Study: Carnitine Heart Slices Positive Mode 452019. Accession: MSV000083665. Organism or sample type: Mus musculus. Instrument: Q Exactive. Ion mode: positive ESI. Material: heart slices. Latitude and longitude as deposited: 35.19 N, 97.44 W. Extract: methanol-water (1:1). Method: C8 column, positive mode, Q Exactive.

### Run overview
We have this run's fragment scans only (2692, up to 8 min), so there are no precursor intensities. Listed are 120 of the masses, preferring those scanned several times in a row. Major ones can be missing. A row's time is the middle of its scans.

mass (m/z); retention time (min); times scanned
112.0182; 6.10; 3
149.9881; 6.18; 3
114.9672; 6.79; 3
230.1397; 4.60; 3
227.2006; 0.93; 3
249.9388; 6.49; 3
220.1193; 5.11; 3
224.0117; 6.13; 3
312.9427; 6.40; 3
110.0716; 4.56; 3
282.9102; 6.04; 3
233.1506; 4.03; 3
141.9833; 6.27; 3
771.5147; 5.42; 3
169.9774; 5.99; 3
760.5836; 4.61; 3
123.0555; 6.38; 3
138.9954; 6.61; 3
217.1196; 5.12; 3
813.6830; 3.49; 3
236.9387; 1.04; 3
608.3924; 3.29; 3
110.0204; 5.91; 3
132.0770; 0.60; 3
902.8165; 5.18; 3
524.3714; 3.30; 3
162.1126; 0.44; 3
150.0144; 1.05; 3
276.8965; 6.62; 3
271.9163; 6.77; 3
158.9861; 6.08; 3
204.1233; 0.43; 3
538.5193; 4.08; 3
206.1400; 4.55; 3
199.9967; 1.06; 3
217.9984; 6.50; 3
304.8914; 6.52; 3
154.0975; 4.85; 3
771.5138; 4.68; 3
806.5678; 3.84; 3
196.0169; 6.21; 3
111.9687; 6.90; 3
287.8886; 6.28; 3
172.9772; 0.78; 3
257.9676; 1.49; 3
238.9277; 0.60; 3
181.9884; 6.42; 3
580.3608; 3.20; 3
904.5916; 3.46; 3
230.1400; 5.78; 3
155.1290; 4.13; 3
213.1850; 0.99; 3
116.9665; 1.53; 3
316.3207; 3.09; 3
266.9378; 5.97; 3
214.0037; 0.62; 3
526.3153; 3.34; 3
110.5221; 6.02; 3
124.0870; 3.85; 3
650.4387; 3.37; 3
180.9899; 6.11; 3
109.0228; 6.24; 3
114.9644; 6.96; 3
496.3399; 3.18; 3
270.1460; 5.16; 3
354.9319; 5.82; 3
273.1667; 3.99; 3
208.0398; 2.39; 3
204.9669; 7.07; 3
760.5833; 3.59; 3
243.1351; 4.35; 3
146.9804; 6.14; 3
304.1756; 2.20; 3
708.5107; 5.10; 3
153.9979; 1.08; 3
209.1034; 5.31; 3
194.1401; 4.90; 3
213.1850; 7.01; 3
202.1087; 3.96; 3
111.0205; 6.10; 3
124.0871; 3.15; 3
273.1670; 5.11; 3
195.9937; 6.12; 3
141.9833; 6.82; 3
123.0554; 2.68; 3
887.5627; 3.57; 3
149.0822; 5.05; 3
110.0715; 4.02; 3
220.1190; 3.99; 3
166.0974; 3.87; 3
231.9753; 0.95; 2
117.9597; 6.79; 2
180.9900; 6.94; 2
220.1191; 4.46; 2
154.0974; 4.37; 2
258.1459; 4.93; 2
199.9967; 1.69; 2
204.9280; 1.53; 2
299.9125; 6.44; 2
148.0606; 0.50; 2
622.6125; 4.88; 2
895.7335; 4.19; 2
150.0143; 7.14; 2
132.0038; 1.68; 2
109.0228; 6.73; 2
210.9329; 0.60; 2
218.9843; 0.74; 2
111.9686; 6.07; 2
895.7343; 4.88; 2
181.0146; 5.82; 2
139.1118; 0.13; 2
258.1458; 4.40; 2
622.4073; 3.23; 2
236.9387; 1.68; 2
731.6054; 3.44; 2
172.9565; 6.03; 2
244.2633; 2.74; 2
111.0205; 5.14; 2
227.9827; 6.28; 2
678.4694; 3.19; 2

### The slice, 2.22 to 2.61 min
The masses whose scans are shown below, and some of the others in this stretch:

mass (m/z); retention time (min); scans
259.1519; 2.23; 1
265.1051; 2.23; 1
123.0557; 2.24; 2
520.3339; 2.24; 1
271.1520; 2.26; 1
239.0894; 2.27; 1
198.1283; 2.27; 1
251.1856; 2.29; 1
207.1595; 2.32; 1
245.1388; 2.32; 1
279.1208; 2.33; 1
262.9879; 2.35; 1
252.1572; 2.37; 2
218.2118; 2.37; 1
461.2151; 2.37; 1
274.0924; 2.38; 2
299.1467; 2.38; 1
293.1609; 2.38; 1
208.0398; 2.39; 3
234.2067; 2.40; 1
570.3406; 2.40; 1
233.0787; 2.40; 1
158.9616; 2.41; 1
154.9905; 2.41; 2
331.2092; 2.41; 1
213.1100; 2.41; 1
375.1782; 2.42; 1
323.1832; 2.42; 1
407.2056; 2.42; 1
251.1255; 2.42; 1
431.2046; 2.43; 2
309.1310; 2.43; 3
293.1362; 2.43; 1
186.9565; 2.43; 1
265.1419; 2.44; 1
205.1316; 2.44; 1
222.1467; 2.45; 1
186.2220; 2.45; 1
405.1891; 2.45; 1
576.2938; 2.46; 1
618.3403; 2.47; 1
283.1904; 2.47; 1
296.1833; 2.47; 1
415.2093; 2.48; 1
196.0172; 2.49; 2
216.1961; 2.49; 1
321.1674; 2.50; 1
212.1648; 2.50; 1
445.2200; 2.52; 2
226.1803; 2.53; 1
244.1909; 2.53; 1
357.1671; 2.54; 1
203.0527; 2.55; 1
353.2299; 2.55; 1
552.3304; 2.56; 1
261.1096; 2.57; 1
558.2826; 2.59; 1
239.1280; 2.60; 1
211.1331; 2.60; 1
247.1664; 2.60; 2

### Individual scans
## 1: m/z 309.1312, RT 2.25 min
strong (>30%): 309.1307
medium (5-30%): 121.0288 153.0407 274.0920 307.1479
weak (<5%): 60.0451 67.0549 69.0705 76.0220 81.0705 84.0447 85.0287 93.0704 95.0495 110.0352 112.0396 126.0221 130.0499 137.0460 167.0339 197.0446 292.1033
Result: Best ion formula, uncertain: C14H22NaO6+. Another ion of the same compound would help confirm this.

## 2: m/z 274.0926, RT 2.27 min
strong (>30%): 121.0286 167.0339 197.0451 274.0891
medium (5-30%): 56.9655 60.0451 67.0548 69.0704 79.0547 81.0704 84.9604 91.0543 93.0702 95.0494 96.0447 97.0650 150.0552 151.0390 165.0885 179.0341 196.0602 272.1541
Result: Best ion formula, uncertain: C11H16NO7+. (p = 0.88) Class: Carboxylic acids and derivatives.

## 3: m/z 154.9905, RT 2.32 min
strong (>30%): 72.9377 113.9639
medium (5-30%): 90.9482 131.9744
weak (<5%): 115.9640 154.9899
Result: Reads as inorganic or metal-containing ion. (p = 0.80)

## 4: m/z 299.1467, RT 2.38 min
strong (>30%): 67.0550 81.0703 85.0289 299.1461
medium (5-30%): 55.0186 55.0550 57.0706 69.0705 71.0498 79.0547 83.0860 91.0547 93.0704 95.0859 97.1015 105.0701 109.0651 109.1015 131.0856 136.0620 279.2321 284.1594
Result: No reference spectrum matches. Formula candidates: C11H19N6O4+, score 0.10. Low-mass fragments fit 109.1015 C8H13+, 91.0547 C7H7+, 85.0289 C4H5O2+, 81.0703 C6H9+, 67.0550 C5H7+.

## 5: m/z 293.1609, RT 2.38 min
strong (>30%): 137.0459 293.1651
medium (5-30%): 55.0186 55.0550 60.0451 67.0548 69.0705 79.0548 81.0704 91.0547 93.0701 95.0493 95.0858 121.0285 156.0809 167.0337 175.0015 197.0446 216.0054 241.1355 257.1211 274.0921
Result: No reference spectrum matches. Formula candidates: C14H21N4O3+, score 0.27. Low-mass fragments fit 156.0809 C11H10N+, 91.0547 C7H7+, 81.0704 C6H9+, 79.0548 C6H7+, 69.0705 C5H9+.

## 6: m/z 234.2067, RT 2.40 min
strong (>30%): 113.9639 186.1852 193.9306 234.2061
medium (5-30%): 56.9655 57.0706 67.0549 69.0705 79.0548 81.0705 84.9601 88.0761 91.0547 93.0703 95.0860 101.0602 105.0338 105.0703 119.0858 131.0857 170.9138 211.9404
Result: The ion is C12H28NO3+. Another ion of the same compound would help confirm this. (p = 0.94)

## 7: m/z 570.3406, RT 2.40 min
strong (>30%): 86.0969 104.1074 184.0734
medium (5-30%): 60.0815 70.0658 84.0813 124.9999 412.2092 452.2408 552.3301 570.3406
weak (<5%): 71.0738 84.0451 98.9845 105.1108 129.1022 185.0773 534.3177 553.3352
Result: Tentatively the lipid LPC 18:1;O3 (C26H52NO10P, [M+H]+). (p = 0.93)

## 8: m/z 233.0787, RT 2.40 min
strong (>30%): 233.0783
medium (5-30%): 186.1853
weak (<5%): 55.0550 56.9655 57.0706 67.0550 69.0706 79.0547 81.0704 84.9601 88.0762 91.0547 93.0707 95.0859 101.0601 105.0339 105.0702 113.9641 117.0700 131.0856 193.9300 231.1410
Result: Best ion formula, uncertain: C11H14NaO4+. A better scan would help confirm this. (p = 0.83).
Structure candidates for C11H14O4 [M+Na]+, most likely first:
  Dimethyl carbate, COC(=O)C1C2C=CC(C2)C1C(=O)OC, p=0.18
  not listed, p=0.82

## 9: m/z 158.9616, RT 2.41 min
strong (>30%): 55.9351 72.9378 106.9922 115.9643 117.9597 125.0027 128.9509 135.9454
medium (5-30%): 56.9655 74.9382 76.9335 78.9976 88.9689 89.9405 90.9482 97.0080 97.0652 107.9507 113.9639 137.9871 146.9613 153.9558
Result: Reads as salt cluster ion. (p = 0.80)

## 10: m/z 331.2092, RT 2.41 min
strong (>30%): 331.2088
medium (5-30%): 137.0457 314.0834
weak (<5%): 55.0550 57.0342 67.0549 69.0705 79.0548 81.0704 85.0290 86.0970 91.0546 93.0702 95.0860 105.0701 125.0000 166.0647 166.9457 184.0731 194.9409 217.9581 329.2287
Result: Tentatively PPG (5), CC(O)COC(C)COC(C)COC(C)COC(C)CO or a related isomer (C15H32O6, [M+Na]+). Another ion of the same compound would help confirm this. (p = 0.57)

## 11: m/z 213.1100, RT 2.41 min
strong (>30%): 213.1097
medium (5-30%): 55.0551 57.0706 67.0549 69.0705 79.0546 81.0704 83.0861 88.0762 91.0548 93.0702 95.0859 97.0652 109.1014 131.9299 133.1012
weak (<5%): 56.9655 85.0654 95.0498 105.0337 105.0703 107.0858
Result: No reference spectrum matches. Formula: undetermined. Low-mass fragments fit 88.0762 C4H10NO+, 85.0654 C5H9O+, 83.0861 C6H11+, 69.0705 C5H9+, 57.0706 C4H9+.

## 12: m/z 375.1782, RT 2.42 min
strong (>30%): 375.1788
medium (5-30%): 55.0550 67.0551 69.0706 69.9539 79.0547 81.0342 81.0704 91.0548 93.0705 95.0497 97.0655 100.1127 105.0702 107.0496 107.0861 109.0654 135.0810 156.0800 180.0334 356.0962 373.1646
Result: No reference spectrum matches. Formula: undetermined. Low-mass fragments fit 105.0702 C8H9+, 93.0705 C7H9+, 91.0548 C7H7+, 81.0704 C6H9+, 79.0547 C6H7+.

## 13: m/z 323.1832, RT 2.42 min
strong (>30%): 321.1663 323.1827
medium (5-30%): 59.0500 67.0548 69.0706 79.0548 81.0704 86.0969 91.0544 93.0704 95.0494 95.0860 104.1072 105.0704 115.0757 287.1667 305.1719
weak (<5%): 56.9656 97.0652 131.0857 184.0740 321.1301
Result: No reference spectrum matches. Formula candidates: C14H31N2O2S2+, score 0.22. Low-mass fragments fit 93.0704 C7H9+, 91.0544 C7H7+, 86.0969 C5H12N+, 81.0704 C6H9+, 67.0548 C5H7+.

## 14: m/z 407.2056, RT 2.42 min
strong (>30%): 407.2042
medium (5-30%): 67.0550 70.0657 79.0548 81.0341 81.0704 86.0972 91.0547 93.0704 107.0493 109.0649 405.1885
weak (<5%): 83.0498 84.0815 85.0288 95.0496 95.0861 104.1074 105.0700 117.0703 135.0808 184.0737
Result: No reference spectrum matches. Formula: undetermined. Low-mass fragments fit 93.0704 C7H9+, 91.0547 C7H7+, 86.0972 C5H12N+, 81.0704 C6H9+, 79.0548 C6H7+.

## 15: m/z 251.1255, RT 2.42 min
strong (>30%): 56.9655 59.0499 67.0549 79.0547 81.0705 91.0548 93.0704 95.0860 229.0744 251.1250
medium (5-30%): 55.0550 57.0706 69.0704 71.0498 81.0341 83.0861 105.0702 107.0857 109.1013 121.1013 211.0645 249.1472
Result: C12H20NaO4+; most likely C12H20O4 as [M+Na]+. No structure assigned. Another ion of the same compound would help confirm this. (p = 0.87)

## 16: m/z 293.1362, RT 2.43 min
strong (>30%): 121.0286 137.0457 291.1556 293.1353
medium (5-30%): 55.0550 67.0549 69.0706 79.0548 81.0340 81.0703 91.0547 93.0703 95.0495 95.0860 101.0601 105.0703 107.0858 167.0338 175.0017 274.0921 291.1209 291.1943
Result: The ion is C14H22NaO5+. Another ion of the same compound would help confirm this. (p = 0.94)

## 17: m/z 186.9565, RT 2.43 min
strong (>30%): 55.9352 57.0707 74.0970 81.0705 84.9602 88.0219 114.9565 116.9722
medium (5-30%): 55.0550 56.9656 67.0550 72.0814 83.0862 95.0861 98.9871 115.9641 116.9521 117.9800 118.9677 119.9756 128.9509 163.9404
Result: Reads as inorganic or metal-containing ion. A better scan would help confirm this. (p = 0.78)

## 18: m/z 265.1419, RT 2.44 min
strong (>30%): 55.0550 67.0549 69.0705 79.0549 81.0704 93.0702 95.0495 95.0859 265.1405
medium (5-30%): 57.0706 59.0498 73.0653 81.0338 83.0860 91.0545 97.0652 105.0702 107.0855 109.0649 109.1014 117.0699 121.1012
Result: Best ion formula, uncertain: C13H22NaO4+. (p = 0.54)

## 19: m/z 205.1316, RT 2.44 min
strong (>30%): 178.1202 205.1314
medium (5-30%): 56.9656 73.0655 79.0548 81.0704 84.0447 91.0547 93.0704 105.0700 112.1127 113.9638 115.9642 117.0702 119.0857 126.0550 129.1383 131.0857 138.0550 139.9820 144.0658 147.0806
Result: The ion is C10H18N2NaO+. A better scan would help confirm this. (p = 0.91)

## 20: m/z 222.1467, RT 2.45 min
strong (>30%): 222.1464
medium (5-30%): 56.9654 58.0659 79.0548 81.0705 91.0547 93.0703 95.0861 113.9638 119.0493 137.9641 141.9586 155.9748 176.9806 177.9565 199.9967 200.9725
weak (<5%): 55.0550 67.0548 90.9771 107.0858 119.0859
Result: The ion is C11H21NNaO2+. Another ion of the same compound would help confirm this.

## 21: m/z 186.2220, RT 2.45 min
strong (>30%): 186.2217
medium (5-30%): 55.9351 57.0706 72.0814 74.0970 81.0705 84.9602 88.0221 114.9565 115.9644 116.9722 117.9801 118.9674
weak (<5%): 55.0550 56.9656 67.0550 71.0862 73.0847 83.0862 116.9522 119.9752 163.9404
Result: Best ion formula, uncertain: C12H28N+.

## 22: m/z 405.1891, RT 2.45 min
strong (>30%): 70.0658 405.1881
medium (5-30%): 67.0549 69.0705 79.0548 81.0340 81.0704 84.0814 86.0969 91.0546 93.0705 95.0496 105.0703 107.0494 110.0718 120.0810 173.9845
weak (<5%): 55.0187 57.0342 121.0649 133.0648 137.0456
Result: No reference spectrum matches. Formula: undetermined. Low-mass fragments fit 110.0718 C5H8N3+, 93.0705 C7H9+, 86.0969 C5H12N+, 84.0814 C5H10N+, 70.0658 C4H8N+.

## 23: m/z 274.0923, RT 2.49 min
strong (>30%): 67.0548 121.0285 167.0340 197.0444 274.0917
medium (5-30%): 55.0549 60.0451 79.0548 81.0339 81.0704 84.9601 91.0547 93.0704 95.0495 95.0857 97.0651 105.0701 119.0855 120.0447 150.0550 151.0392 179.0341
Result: The ion is C11H16NO7+. Possibly formed in the source. (p = 1.00)

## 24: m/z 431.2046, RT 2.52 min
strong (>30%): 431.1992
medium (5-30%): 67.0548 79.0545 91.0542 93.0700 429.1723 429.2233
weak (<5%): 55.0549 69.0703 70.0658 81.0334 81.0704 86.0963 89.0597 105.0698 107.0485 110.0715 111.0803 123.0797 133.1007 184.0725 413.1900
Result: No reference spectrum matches. Formula: undetermined. Low-mass fragments fit 93.0700 C7H9+, 91.0542 C7H7+, 79.0545 C6H7+, 69.0703 C5H9+, 67.0548 C5H7+.

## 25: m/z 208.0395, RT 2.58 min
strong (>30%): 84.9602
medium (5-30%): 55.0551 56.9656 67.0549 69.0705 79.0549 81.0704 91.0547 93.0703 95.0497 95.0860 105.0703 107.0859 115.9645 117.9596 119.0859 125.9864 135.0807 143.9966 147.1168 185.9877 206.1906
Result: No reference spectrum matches. Formula: undetermined. Low-mass fragments fit 95.0497 C6H7O+, 69.0705 C5H9+, 67.0549 C5H7+, 55.0551 C4H7+.

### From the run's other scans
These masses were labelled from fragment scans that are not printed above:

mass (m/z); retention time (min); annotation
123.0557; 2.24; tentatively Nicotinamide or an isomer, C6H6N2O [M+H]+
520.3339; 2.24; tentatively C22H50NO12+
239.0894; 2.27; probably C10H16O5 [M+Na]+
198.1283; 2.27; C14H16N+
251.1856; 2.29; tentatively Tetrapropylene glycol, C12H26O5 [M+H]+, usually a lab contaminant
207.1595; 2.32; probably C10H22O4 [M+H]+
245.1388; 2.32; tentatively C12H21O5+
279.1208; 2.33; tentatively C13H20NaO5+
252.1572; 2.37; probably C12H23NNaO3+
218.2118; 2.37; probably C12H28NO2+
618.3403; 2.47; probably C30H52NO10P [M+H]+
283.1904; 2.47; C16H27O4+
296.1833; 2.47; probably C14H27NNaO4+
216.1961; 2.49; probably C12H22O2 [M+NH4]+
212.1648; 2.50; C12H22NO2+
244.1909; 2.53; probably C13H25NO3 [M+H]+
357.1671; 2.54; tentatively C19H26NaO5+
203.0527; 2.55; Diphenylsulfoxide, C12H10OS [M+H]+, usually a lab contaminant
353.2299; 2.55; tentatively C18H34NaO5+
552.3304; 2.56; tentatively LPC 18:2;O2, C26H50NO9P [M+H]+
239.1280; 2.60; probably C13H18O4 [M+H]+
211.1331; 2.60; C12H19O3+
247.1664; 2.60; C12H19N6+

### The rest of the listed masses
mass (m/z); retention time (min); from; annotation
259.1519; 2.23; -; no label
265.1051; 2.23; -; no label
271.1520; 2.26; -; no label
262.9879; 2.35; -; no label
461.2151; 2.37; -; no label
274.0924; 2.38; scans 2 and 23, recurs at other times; tentatively C11H16NO7+ (perhaps background, or a peak's tail)
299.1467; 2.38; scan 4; no label
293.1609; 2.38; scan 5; no label
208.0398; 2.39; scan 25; no label
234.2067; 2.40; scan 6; probably C12H28NO3+
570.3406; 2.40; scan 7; tentatively LPC 18:1;O3, C26H52NO10P [M+H]+
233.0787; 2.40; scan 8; tentatively C11H14NaO4+
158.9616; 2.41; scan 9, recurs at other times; probably a salt cluster ion (perhaps background, or a peak's tail)
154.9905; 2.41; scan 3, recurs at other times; probably an inorganic or metal-containing ion (perhaps background, or a peak's tail)
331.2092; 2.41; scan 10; tentatively PPG (5) or an isomer, C15H32O6 [M+Na]+, usually a lab contaminant
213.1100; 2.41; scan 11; no label
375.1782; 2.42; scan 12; no label
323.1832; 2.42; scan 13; no label
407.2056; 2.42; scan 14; no label
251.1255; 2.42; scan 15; probably C12H20O4 [M+Na]+
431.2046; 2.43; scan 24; no label
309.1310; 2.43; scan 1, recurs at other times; tentatively C14H22NaO6+ (perhaps background, or a peak's tail)
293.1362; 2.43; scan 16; probably C14H22NaO5+
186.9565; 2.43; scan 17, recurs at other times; probably an inorganic or metal-containing ion (perhaps background, or a peak's tail)
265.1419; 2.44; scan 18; tentatively C13H22NaO4+
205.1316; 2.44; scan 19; probably C10H18N2NaO+
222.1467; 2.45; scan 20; probably C11H21NNaO2+
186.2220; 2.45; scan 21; tentatively C12H28N+
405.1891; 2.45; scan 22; no label
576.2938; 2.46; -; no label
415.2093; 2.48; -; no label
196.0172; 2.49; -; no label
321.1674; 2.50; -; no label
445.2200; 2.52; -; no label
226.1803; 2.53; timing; probably [M+H-H2O]+ of the molecule that gives 244.1909 (C13H25NO3)
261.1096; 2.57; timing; probably [M+Na]+ of the molecule that gives 239.1280 (C13H18O4)
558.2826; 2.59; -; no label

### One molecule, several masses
- At 2.53 min, 2 masses probably come from one molecule, C13H25NO3: 244.1909 [M+H]+ and 226.1803 [M+H-H2O]+.
- At 2.60 min, 2 masses probably come from one molecule, C13H18O4: 239.1280 [M+H]+ and 261.1096 [M+Na]+.